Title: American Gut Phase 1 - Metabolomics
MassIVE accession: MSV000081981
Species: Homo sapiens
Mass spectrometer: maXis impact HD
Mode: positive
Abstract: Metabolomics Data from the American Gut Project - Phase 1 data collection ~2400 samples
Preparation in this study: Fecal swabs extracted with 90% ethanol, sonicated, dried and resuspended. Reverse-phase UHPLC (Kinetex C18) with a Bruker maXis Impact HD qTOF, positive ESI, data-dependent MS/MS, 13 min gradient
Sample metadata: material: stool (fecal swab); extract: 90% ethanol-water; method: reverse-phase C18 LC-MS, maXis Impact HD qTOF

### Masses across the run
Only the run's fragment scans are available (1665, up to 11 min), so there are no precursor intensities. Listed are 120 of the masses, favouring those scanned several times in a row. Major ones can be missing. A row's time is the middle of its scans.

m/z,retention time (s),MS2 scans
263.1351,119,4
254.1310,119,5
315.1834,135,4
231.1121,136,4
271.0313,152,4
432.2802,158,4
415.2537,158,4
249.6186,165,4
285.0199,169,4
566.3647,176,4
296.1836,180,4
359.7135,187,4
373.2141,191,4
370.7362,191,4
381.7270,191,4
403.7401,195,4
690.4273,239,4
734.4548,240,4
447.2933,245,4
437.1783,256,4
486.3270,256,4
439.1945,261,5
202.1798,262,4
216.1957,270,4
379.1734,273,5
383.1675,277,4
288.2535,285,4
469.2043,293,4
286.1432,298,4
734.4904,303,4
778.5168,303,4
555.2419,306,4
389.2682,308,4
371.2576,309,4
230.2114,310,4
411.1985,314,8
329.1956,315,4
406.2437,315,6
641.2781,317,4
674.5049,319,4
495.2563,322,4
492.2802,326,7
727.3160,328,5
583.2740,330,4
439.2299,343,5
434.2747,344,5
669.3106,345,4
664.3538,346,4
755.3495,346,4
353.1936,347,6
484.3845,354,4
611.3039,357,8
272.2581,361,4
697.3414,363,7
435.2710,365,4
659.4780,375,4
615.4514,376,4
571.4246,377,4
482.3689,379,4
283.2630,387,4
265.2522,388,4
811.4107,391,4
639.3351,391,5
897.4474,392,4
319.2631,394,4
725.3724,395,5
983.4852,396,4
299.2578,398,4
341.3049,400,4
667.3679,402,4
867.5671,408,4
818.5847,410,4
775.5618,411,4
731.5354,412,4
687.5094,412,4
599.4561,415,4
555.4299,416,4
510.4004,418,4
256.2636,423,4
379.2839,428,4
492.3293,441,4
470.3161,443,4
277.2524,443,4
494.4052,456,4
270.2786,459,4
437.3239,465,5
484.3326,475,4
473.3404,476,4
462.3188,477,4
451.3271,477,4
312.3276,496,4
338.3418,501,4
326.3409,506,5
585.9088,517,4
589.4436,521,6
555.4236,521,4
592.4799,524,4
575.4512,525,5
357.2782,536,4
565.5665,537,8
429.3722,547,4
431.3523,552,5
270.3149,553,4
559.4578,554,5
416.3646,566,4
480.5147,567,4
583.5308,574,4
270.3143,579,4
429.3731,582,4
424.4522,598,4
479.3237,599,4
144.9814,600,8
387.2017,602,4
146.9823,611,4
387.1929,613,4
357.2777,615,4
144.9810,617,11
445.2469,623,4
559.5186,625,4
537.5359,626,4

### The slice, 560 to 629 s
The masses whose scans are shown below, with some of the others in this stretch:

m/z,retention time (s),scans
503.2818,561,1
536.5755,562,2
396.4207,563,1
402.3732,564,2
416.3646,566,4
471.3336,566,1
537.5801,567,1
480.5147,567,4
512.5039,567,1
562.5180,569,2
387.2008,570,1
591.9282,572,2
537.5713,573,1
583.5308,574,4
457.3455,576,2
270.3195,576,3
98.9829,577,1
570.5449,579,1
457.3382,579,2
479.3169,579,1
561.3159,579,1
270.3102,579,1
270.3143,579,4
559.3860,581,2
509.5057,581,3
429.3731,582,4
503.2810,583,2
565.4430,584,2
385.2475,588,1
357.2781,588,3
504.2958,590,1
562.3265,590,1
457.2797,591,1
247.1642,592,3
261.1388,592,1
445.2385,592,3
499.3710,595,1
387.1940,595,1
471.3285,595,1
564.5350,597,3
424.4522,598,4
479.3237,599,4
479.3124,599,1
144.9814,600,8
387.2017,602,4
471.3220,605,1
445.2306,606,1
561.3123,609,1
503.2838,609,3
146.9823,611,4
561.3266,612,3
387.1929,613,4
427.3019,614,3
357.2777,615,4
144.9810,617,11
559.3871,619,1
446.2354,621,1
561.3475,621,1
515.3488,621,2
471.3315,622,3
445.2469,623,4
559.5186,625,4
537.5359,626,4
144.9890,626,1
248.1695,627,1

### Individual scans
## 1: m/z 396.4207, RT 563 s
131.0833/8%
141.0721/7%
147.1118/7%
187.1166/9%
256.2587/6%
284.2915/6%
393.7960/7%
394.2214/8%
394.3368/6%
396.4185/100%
Ion formula probably C26H54NO+. This scan alone may not settle the call.

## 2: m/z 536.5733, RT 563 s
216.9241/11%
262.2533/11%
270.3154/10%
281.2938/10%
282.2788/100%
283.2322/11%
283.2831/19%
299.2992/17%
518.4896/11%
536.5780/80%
Ion formula probably C36H74NO+. This scan alone may not settle the call.
Structure candidates for C36H73NO [M+H]+, most likely first:
  N-octadecyloctadecan-1-imine oxide, CCCCCCCCCCCCCCCCCC=[N+]([O-])CCCCCCCCCCCCCCCCCC, p=9%
  N-octadecyloctadecanamide, CCCCCCCCCCCCCCCCCCNC(=O)CCCCCCCCCCCCCCCCC, p=7%
  not listed, p=84%
Peak assignments:
  m/z 270.3154 C18H40N+
  m/z 282.2788 C18H36NO+
  m/z 536.5780 C36H74NO+ precursor

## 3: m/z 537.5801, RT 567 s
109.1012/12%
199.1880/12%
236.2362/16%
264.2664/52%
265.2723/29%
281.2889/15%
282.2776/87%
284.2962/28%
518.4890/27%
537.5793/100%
Ion formula probably C36H74NO+. What was isolated is the M+1 isotope of that ion.

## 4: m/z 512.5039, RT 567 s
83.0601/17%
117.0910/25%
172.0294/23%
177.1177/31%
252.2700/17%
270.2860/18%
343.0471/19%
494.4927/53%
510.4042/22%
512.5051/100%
Composition C32H66NO3+; not identified further.

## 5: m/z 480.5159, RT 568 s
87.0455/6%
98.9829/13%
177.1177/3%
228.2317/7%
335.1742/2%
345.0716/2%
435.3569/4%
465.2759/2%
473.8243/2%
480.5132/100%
Ion formula probably C32H66NO+. This scan alone may not settle the call.

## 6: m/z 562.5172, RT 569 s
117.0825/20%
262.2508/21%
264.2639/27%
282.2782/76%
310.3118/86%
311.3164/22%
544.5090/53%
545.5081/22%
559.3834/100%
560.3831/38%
Composition C36H68NO3+; not identified further.

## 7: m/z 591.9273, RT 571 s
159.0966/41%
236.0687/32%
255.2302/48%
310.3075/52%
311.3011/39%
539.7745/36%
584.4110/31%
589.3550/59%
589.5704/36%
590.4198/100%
No confident match or formula.

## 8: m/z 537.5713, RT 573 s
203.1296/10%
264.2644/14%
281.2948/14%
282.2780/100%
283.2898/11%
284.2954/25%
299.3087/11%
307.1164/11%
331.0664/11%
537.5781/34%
Candidate ion formulas, none certain: C35H73N2O+ 0.11.

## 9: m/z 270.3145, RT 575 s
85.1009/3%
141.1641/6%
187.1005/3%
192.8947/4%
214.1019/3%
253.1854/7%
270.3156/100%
Ion formula probably C18H40N+.

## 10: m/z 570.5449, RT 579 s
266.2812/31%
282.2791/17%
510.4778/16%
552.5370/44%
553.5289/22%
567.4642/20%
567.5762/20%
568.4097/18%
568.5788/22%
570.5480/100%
Tentatively the lipid Cer 35:0;O3 (C35H71NO4, [M+H]+).

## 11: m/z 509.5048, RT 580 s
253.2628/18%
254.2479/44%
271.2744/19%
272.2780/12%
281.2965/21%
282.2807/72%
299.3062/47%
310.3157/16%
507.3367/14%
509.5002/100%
Ion formula probably C32H65N2O2+. This scan alone may not settle the call.

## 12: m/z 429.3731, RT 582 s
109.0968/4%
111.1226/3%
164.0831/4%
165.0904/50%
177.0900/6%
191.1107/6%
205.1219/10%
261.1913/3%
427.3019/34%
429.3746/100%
Composition C29H49O2+; not identified further. This scan alone may not settle the call.
Peak assignments:
  m/z 165.0904 C10H13O2+
  m/z 177.0900 C11H13O2+
  m/z 205.1219 C13H17O2+
  m/z 429.3746 C29H49O2+ precursor

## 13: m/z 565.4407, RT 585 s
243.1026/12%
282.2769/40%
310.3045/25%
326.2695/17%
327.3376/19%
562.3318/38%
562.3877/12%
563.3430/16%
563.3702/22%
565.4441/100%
Ion formula probably C32H62NaO6+. Another ion of the same compound would help confirm this. Much of the strong signal is not assigned to this ion.

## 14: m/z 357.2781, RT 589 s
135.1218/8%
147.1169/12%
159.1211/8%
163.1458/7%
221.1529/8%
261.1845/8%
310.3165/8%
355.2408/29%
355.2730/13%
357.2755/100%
By mass alone: 147.1169 C11H15+.

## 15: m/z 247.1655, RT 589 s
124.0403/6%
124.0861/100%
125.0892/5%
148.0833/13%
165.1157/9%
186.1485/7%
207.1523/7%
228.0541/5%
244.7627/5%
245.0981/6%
Ion formula probably C12H19N6+. This scan alone may not settle the call.
Peak assignments:
  m/z 124.0861 C6H10N3+ (loss of C6H9N3)

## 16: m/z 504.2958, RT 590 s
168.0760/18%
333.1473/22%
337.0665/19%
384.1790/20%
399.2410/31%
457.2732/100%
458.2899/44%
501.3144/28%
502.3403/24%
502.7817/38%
Neutral losses: CH2O2 to 458.2899. By mass alone: 168.0760 C7H10N3O2+.

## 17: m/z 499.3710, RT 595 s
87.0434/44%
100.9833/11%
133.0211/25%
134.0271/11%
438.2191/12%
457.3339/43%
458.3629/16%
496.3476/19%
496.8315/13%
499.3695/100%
By mass alone: 87.0434 C4H7O2+.

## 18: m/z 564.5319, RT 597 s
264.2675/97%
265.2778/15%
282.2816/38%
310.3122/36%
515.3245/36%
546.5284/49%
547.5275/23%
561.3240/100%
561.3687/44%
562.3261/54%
Composition C36H70NO3+; not identified further. This scan alone may not settle the call. Much of the strong signal is not assigned to this ion.

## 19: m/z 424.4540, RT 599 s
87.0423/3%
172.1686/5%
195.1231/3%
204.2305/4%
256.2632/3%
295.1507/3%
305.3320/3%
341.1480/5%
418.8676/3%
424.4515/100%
Ion formula probably C28H58NO+. This scan alone may not settle the call.

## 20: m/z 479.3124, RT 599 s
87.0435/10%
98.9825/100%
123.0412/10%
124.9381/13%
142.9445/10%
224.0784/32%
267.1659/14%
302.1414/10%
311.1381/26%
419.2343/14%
Ion formula probably C24H48O7P+. This scan alone may not settle the call.

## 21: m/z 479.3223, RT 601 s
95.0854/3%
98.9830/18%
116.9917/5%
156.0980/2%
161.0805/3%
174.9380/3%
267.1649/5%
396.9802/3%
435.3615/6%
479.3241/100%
Ion formula probably C28H44N2NaO3+. Another ion of the same compound would help confirm this.

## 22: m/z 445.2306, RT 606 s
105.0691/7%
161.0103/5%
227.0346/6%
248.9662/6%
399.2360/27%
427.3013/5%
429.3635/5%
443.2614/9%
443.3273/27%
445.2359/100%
By mass alone: 105.0691 C8H9+.

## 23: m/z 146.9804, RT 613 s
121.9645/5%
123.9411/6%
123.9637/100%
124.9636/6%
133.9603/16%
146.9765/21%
Reads as inorganic or metal-containing ion.

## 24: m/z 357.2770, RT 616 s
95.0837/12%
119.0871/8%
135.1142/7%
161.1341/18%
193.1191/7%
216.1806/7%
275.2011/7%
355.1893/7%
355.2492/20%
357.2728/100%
Unknown.

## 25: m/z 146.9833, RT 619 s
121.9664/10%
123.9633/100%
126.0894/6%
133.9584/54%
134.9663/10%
Reads as inorganic or metal-containing ion.

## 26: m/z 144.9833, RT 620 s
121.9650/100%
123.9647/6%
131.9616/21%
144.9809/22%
Ion formula probably C5H2N2NaS+. This scan alone may not settle the call. Much of the strong signal is not assigned to this ion.

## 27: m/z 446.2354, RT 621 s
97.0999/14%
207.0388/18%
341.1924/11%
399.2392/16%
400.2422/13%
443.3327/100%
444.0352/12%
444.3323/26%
Ion formula probably C25H36NO4S+.

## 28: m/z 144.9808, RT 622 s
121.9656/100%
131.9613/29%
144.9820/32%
Reads as inorganic or metal-containing ion.

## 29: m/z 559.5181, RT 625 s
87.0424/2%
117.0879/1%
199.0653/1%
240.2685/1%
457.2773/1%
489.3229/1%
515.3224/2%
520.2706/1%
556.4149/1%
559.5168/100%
Ion formula probably C34H68N2NaO2+. Another ion of the same compound would help confirm this.

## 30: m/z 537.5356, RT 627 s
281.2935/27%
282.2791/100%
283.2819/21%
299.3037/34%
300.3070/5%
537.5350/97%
[M+H]+ of C34H68N2O2; a weak lead is N-[2-(hexadecanoylamino)ethyl]hexadecanamide, CCCCCCCCCCCCCCCC(=O)NCCNC(=O)CCCCCCCCCCCCCCC or something close to it.
Peak assignments:
  m/z 281.2935 C18H37N2+
  m/z 282.2791 C18H36NO+
  m/z 299.3037 C18H39N2O+
  m/z 537.5350 C34H69N2O2+ precursor

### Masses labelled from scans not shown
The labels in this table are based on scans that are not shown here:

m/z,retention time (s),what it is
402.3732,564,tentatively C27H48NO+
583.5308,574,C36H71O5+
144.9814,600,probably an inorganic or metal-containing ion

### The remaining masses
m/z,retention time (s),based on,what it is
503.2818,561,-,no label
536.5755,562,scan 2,tentatively C36H74NO+
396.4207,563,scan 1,tentatively C26H54NO+
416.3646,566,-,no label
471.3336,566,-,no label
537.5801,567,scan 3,perhaps an isotope peak of C36H74NO+
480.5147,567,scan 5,tentatively C32H66NO+
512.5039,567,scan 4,probably C32H66NO3+
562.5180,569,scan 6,probably C36H68NO3+
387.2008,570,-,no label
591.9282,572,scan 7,no label
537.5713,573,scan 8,no label
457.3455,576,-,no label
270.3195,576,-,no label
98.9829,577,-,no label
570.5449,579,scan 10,"tentatively Cer 35:0;O3, C35H71NO4 [M+H]+"
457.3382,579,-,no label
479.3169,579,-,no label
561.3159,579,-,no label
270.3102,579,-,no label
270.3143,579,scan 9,tentatively C18H40N+
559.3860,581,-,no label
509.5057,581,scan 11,tentatively C32H65N2O2+
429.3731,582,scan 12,probably C29H49O2+
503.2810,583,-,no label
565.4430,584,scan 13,tentatively C32H62NaO6+ (the spectrum may be mixed)
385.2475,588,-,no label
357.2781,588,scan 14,no label
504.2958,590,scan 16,no label
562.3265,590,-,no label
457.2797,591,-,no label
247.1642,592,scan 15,tentatively C12H19N6+
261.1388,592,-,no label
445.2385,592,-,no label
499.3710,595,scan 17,no label
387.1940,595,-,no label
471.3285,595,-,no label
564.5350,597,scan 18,probably C36H70NO3+ (the spectrum may be mixed)
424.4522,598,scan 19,tentatively C28H58NO+
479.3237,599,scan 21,tentatively C28H44N2NaO3+
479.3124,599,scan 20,tentatively C24H48O7P+
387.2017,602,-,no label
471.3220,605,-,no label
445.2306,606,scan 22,no label
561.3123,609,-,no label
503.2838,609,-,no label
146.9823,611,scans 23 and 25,probably an inorganic or metal-containing ion
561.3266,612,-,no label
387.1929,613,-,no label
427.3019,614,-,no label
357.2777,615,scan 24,no label
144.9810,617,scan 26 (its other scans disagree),tentatively C5H2N2NaS+ (the spectrum may be mixed)
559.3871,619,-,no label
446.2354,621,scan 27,tentatively C25H36NO4S+
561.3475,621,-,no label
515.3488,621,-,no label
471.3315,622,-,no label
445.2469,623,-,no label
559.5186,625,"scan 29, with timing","probably [M+Na]+ of the molecule that gives 537.5359 (tentatively N-[2-(hexadecanoylamino)ethyl]hexadecanamide or an isomer), usually a lab contaminant"
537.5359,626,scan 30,"tentatively N-[2-(hexadecanoylamino)ethyl]hexadecanamide or an isomer, C34H68N2O2 [M+H]+, usually a lab contaminant"
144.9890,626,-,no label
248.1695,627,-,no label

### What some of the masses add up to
- At 626 s, 2 masses probably come from one molecule, tentatively N-[2-(hexadecanoylamino)ethyl]hexadecanamide or an isomer (C34H68N2O2), usually a lab contaminant: 537.5359 [M+H]+ and 559.5186 [M+Na]+.